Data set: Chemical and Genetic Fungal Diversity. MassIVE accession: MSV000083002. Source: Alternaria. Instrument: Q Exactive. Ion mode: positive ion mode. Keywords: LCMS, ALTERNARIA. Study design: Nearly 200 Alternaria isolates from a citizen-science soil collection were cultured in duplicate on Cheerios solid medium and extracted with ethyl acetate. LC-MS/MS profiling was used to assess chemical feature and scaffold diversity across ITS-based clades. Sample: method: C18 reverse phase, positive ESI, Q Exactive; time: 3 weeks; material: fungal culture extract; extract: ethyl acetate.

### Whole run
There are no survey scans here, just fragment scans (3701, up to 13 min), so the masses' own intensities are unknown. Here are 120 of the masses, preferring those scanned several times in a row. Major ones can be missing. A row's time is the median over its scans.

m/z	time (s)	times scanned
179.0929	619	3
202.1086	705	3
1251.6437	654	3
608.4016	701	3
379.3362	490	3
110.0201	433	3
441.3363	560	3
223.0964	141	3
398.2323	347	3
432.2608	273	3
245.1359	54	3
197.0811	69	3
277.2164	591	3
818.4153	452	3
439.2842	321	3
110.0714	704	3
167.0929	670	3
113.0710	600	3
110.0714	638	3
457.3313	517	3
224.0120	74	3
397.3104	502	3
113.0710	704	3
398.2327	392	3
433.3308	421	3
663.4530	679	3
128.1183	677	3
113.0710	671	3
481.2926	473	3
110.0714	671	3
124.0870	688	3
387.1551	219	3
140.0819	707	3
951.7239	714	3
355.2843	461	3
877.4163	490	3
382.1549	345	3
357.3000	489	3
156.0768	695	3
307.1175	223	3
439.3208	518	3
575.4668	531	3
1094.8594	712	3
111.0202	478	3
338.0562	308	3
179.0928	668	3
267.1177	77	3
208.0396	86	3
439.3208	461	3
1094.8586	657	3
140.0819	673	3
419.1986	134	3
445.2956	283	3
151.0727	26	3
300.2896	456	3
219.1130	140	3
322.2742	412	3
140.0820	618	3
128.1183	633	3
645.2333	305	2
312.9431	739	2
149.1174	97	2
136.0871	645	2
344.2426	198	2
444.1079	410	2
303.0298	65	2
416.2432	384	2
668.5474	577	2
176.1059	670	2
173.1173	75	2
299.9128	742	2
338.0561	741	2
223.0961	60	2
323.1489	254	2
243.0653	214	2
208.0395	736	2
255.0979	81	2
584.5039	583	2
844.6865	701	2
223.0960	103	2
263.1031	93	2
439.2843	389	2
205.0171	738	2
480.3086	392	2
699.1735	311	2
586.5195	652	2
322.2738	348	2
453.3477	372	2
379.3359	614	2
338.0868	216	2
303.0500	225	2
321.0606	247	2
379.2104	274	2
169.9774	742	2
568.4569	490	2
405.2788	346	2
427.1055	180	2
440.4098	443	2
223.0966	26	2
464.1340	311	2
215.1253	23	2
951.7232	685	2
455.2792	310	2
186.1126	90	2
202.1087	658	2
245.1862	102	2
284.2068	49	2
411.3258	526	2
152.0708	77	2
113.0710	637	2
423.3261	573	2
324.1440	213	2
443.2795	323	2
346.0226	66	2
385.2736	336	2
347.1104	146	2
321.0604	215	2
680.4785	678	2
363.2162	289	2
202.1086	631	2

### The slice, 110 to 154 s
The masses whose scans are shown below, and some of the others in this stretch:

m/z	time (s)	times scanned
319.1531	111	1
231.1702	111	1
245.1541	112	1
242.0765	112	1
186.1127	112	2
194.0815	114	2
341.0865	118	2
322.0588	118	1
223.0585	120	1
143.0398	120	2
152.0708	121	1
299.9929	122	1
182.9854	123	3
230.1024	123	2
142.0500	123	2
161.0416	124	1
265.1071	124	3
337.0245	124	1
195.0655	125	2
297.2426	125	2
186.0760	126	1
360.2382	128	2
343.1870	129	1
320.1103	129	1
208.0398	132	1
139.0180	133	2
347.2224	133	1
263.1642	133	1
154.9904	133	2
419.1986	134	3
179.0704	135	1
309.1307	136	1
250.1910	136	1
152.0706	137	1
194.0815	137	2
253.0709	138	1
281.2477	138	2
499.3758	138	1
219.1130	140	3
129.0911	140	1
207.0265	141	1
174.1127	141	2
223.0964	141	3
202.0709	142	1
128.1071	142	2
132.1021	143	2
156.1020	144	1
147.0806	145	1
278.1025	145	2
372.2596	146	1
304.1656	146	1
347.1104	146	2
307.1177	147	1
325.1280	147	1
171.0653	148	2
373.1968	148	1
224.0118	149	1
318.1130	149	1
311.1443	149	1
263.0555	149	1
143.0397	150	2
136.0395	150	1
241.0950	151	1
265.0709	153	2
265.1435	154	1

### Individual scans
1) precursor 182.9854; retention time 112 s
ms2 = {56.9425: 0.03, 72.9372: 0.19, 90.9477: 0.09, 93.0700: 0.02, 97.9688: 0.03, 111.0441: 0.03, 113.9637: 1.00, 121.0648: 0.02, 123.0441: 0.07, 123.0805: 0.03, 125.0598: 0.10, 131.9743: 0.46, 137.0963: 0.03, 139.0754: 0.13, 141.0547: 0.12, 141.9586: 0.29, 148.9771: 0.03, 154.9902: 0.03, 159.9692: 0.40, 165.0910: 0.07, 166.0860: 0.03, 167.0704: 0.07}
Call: Reads as inorganic or metal-containing ion. Estimated probability 0.80.

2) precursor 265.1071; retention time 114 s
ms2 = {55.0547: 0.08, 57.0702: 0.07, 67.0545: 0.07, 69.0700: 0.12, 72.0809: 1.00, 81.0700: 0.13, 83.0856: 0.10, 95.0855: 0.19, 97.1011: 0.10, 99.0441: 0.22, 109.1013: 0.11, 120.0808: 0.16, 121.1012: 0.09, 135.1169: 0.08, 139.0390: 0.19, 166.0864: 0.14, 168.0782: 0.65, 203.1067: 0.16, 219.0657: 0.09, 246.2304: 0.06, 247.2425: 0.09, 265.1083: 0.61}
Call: Low-mass fragments fit 139.0390 C7H7O3+, 135.1169 C10H15+, 120.0808 C8H10N+, 109.1013 C8H13+, 99.0441 C5H7O2+, 97.1011 C7H13+, 95.0855 C7H11+, 83.0856 C6H11+, 81.0700 C6H9+, 72.0809 C4H10N+, 69.0700 C5H9+, 67.0545 C5H7+, 57.0702 C4H9+, 55.0547 C4H7+. Commonly read as 120.0808 (phenylalanine immonium), though other structures fit.

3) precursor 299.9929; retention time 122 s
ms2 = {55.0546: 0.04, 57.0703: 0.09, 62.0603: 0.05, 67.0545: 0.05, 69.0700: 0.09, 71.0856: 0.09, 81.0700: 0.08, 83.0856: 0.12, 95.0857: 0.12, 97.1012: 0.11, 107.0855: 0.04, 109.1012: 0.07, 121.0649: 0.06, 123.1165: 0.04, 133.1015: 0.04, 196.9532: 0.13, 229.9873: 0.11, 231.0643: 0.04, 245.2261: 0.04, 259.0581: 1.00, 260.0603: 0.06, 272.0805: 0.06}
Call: Low-mass fragments fit 97.1012 C7H13+, 95.0857 C7H11+, 83.0856 C6H11+, 81.0700 C6H9+, 71.0856 C5H11+, 69.0700 C5H9+, 62.0603 C2H8NO+, 57.0703 C4H9+.

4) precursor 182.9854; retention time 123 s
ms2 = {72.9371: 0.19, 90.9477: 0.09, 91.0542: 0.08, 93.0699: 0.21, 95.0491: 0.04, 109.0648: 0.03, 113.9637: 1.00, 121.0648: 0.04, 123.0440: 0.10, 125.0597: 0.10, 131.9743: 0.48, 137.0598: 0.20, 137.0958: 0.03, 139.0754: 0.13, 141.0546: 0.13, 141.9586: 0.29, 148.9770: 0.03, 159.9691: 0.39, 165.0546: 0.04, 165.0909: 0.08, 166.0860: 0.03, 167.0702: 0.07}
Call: Probably not a sample metabolite as such: iron adduct ion, FeC5H7N2O2+. A better scan would help confirm this. Estimated probability 0.92.

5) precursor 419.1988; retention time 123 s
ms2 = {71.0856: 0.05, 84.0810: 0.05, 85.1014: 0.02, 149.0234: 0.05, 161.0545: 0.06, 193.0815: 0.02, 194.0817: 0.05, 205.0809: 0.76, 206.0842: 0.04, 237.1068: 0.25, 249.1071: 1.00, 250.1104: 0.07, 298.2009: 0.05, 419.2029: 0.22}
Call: Low-mass fragments fit 84.0810 C5H10N+, 71.0856 C5H11+.

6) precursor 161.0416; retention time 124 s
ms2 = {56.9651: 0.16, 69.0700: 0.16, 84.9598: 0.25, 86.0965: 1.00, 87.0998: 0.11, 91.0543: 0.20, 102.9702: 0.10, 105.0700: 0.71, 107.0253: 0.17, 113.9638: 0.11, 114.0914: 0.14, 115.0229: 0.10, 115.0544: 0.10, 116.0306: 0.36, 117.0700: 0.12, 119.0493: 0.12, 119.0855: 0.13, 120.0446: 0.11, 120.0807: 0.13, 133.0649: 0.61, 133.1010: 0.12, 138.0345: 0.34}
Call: Low-mass fragments fit 115.0544 C9H7+.

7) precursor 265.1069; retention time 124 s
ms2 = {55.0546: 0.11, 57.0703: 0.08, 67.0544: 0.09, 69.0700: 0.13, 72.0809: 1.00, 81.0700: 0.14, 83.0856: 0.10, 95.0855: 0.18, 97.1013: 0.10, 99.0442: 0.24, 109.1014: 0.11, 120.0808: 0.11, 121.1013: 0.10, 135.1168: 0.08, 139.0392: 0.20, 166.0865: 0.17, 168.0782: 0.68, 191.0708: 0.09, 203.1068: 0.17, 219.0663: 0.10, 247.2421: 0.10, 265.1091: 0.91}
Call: Low-mass fragments fit 139.0392 C7H7O3+, 135.1168 C10H15+, 120.0808 C8H10N+, 109.1014 C8H13+, 99.0442 C5H7O2+, 97.1013 C7H13+, 95.0855 C7H11+, 83.0856 C6H11+, 81.0700 C6H9+, 72.0809 C4H10N+, 69.0700 C5H9+, 67.0544 C5H7+, 57.0703 C4H9+, 55.0546 C4H7+.

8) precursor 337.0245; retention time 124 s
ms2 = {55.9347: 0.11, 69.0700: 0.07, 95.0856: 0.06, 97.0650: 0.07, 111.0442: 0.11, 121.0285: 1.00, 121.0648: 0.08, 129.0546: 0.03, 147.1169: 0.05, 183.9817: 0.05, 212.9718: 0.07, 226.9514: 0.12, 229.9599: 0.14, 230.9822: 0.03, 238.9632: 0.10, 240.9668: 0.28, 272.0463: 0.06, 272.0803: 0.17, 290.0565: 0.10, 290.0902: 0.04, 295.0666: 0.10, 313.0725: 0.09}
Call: Probably not a sample metabolite as such: iron adduct ion, FeC13H15NO6+. A better scan would help confirm this. Estimated probability 0.81.

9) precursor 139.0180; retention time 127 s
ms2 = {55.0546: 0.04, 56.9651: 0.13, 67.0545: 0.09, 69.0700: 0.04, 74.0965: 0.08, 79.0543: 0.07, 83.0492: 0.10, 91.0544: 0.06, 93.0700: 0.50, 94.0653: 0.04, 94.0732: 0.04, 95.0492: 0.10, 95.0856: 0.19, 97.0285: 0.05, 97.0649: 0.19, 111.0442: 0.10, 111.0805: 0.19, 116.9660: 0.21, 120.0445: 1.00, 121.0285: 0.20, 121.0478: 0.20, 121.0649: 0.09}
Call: Unassigned.

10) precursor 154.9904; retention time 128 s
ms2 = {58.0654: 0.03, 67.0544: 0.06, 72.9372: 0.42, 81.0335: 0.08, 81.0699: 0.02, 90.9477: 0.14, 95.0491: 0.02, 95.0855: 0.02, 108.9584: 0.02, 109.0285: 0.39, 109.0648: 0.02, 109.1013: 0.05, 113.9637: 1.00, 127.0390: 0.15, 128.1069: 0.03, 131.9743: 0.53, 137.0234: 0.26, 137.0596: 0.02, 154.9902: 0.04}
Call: Probably not a sample metabolite as such: iron adduct ion, FeC4H7N2O+. Estimated probability 0.93.

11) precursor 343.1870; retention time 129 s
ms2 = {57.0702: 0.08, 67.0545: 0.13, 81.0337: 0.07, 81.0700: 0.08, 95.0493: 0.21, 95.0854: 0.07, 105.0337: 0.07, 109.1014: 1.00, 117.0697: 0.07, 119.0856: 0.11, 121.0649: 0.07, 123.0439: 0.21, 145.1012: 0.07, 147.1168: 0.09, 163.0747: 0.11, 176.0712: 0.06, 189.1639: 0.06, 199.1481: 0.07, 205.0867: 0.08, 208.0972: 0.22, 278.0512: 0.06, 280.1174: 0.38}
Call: Ion formula probably C16H27N2O6+. A better scan would help confirm this. Estimated probability 0.73.
Peak formulas, by exact mass: 57.0702 C4H9+; 67.0545 C5H7+; 81.0337 C5H5O+; 81.0700 C6H9+; 95.0493 C6H7O+; 95.0854 C7H11+; 105.0337 C7H5O+; 109.1014 C8H13+; 117.0697 C9H9+; 119.0856 C9H11+; 121.0649 C8H9O+; 123.0439 C7H7O2+; 145.1012 C11H13+; 147.1168 C11H15+; 163.0747 C10H11O2+; 176.0712 C10H10NO2+; 189.1639 C14H21+; 199.1481 C15H19+; 208.0972 C11H14NO3+; 280.1174 C14H18NO5+

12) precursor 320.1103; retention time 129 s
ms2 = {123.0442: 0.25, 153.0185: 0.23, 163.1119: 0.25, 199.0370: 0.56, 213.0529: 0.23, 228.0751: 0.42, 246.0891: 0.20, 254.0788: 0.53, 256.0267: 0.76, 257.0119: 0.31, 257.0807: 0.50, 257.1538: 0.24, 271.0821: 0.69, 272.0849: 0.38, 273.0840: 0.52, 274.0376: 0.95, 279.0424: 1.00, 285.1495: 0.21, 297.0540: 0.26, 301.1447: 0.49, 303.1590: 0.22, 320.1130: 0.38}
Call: Ion formula probably C14H19NNaO6+. A better scan would help confirm this.

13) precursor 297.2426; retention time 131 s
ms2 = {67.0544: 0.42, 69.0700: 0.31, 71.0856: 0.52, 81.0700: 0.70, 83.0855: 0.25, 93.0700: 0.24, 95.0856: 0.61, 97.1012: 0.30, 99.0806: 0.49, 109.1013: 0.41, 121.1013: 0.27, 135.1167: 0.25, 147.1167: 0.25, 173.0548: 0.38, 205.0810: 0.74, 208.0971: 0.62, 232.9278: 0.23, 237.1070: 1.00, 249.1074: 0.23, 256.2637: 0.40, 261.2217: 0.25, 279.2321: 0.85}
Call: The ion is C18H33O3+. Estimated probability 1.00.
Peak formulas, by exact mass: 67.0544 C5H7+; 69.0700 C5H9+; 71.0856 C5H11+; 81.0700 C6H9+; 83.0855 C6H11+; 93.0700 C7H9+; 95.0856 C7H11+; 97.1012 C7H13+; 99.0806 C6H11O+; 109.1013 C8H13+; 135.1167 C10H15+; 147.1167 C11H15+; 261.2217 C18H29O+; 279.2321 C18H31O2+

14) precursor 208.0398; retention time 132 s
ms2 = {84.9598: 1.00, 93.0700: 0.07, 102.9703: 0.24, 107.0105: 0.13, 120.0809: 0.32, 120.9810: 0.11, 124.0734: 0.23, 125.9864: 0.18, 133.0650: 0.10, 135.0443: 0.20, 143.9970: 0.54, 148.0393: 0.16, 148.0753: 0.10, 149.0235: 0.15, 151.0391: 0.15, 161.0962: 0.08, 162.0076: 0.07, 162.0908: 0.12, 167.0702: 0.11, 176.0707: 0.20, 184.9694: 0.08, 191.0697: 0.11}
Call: Reads as inorganic or metal-containing ion. A better scan would help confirm this. Estimated probability 0.78.

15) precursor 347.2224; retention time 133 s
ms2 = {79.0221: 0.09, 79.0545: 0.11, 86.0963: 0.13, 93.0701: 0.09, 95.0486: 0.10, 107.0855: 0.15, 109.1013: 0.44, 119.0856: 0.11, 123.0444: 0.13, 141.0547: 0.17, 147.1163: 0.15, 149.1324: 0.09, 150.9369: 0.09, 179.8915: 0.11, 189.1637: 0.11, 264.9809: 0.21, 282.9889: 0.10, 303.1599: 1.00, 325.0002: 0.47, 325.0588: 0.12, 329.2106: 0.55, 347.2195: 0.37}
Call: Low-mass fragments fit 149.1324 C11H17+, 141.0547 C7H9O3+, 123.0444 C7H7O2+, 119.0856 C9H11+, 109.1013 C8H13+, 107.0855 C8H11+, 93.0701 C7H9+, 86.0963 C5H12N+, 79.0545 C6H7+.

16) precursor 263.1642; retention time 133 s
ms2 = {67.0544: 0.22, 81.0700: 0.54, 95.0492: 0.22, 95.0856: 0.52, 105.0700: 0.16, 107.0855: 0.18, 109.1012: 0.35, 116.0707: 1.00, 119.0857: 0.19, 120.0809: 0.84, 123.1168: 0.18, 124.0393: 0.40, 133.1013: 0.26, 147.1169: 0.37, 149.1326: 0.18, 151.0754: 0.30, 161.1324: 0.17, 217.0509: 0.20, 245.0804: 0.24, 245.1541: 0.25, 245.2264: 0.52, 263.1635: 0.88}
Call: Mass differences fit H2O to 245.1541. Low-mass fragments fit 161.1324 C12H17+, 151.0754 C9H11O2+, 149.1326 C11H17+, 147.1169 C11H15+, 133.1013 C10H13+, 123.1168 C9H15+, 119.0857 C9H11+, 109.1012 C8H13+, 107.0855 C8H11+, 105.0700 C8H9+, 95.0856 C7H11+, 95.0492 C6H7O+, 81.0700 C6H9+, 67.0544 C5H7+.

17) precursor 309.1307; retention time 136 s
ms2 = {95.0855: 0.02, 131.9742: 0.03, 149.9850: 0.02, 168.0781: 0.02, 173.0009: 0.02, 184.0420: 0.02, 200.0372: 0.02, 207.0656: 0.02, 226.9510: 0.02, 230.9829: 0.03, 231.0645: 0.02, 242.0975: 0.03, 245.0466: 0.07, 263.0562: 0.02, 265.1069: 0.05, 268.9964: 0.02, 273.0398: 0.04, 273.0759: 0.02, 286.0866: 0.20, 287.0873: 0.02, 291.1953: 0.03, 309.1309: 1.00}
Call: The ion is C14H22NaO6+. A better scan would help confirm this.

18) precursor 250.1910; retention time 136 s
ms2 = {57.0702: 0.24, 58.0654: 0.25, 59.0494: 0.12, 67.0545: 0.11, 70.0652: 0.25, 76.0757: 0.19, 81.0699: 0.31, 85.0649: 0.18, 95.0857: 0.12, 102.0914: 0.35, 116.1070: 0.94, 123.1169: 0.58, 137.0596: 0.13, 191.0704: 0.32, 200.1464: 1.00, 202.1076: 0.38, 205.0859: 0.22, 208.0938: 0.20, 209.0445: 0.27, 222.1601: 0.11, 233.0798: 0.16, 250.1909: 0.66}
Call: Mass differences fit C2H4 to 222.1601. Low-mass fragments fit 123.1169 C9H15+, 116.1070 C6H14NO+, 102.0914 C5H12NO+, 95.0857 C7H11+, 85.0649 C5H9O+, 81.0699 C6H9+, 76.0757 C3H10NO+, 70.0652 C4H8N+, 67.0545 C5H7+, 59.0494 C3H7O+, 58.0654 C3H8N+, 57.0702 C4H9+. Commonly read as 70.0652 (proline immonium), though other structures fit.

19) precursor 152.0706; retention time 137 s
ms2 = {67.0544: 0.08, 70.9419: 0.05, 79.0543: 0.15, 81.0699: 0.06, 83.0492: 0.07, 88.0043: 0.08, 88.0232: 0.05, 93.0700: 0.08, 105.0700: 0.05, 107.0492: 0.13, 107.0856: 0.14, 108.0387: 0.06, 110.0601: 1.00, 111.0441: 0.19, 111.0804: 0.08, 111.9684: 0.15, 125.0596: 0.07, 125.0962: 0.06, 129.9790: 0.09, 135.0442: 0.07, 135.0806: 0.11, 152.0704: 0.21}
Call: Ion C8H10NO2+, likely [M+H]+ of C8H9NO2; structure open. Estimated probability 0.77.
Peak formulas, by exact mass: 67.0544 C5H7+; 79.0543 C6H7+; 81.0699 C6H9+; 83.0492 C5H7O+; 93.0700 C7H9+; 107.0492 C7H7O+; 110.0601 C6H8NO+; 111.0441 C6H7O2+; 125.0596 C7H9O2+; 135.0442 C8H7O2+; 152.0704 precursor
Possible structures for C8H9NO2 [M+H]+ (probability): Acetaminophen, CC(=O)Nc1ccc(O)cc1 34%; 2-Acetamidophenol, CC(=O)Nc1ccccc1O 14%; 3-Acetamidophenol, CC(=O)Nc1cccc(O)c1 8%; not listed 44%

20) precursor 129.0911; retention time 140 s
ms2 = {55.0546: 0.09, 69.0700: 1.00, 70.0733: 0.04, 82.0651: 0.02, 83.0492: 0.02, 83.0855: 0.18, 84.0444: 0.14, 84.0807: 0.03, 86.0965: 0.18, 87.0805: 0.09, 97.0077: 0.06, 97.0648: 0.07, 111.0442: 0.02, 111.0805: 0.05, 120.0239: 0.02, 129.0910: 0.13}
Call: Mass differences fit CH2O2 to 83.0855, C2H4O2 to 69.0700. Low-mass fragments fit 97.0648 C6H9O+, 87.0805 C5H11O+, 84.0444 C4H6NO+, 83.0855 C6H11+, 69.0700 C5H9+, 55.0546 C4H7+.

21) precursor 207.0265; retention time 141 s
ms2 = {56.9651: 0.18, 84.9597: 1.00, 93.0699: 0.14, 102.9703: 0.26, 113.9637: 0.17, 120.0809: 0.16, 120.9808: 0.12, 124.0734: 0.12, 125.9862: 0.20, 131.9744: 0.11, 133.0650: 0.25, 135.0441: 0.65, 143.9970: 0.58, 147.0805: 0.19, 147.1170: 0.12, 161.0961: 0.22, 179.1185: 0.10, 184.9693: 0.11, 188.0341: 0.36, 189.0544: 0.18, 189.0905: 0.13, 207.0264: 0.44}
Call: No confident match or formula.

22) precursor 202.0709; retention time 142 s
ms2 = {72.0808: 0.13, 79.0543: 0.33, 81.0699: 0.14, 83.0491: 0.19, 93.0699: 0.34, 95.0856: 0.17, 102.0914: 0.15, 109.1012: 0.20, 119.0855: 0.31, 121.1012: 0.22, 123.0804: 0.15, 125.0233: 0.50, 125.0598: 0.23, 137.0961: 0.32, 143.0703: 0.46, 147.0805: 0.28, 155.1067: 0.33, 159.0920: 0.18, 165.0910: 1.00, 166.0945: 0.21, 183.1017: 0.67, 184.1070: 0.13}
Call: Ion formula probably C8H12NO5+.

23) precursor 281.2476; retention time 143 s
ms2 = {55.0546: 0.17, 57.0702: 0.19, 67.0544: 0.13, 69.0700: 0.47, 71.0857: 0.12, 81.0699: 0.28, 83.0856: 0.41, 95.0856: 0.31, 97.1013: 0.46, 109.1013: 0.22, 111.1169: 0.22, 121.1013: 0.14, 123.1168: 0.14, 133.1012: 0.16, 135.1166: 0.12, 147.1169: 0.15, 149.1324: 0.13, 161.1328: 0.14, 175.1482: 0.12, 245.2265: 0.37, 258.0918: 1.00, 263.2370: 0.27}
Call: The ion is C18H33O2+. Estimated probability 1.00. Class: Fatty Acyls.
Peak formulas, by exact mass: 55.0546 C4H7+; 57.0702 C4H9+; 67.0544 C5H7+; 69.0700 C5H9+; 71.0857 C5H11+; 81.0699 C6H9+; 83.0856 C6H11+; 95.0856 C7H11+; 97.1013 C7H13+; 109.1013 C8H13+; 111.1169 C8H15+; 123.1168 C9H15+; 133.1012 C10H13+; 135.1166 C10H15+; 147.1169 C11H15+; 149.1324 C11H17+; 245.2265 C18H29+; 263.2370 C18H31O+

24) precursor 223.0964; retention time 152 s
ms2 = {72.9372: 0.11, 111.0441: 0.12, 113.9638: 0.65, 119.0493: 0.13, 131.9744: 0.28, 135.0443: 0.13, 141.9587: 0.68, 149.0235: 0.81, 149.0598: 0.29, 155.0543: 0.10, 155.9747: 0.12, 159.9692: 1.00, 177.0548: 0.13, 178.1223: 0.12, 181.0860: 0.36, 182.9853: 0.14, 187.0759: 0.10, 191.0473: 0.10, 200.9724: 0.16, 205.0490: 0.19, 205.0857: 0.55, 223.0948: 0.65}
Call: Mass differences fit H2O to 205.0857, C2H2O to 181.0860, C2H6O to 177.0548. Low-mass fragments fit 111.0441 C6H7O2+.

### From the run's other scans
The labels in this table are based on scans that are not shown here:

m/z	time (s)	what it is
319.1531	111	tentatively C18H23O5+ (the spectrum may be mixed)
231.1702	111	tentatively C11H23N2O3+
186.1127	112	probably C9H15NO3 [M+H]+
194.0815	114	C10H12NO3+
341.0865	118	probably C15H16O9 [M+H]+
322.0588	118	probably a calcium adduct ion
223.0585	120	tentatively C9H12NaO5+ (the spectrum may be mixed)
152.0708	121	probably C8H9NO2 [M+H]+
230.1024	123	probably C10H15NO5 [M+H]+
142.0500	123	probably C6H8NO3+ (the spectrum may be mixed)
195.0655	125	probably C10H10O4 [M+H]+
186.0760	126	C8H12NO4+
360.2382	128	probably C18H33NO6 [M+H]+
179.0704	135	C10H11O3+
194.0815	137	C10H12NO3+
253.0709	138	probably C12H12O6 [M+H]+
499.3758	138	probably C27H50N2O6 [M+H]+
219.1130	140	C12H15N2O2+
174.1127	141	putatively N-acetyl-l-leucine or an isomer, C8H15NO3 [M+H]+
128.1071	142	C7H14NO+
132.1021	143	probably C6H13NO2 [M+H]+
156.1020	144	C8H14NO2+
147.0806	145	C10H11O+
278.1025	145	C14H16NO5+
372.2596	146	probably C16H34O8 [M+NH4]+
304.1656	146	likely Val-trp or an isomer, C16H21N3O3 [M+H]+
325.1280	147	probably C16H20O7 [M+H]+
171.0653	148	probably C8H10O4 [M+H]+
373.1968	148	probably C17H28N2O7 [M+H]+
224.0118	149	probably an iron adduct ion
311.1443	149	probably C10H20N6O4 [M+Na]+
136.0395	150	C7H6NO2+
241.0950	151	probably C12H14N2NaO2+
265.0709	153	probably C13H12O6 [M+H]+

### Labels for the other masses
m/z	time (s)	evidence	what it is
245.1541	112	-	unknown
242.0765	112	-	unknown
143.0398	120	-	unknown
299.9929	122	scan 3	unknown
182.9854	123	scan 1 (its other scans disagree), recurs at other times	probably an inorganic or metal-containing ion (perhaps background, or a peak's tail)
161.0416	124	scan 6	unknown
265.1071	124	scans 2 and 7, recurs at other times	unknown (perhaps background, or a peak's tail)
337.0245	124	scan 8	probably an iron adduct ion
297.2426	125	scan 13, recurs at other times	C18H33O3+ (perhaps background, or a peak's tail)
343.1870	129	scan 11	tentatively C16H27N2O6+
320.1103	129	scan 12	tentatively C14H19NNaO6+
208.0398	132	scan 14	probably an inorganic or metal-containing ion
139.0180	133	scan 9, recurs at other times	unknown (perhaps background, or a peak's tail)
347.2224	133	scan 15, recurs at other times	unknown (perhaps background, or a peak's tail)
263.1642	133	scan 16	unknown
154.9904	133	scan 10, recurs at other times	probably an iron adduct ion (perhaps background, or a peak's tail)
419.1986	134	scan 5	unknown
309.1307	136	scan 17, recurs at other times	probably C14H22NaO6+ (perhaps background, or a peak's tail)
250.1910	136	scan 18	unknown
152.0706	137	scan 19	probably C8H9NO2 [M+H]+
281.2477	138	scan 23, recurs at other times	C18H33O2+ (perhaps background, or a peak's tail)
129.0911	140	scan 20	unknown
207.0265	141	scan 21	unknown
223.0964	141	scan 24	unknown
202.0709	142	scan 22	tentatively C8H12NO5+
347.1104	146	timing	probably [M+Na]+ of the molecule that gives 325.1280 (C16H20O7)
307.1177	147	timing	probably [M+H-H2O]+ of the molecule that gives 325.1280 (C16H20O7)
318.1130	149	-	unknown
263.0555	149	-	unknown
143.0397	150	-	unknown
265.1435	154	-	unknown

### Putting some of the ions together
- At 147 s, 3 masses probably come from one molecule, C16H20O7: 325.1280 [M+H]+, 347.1104 [M+Na]+ and 307.1177 [M+H-H2O]+.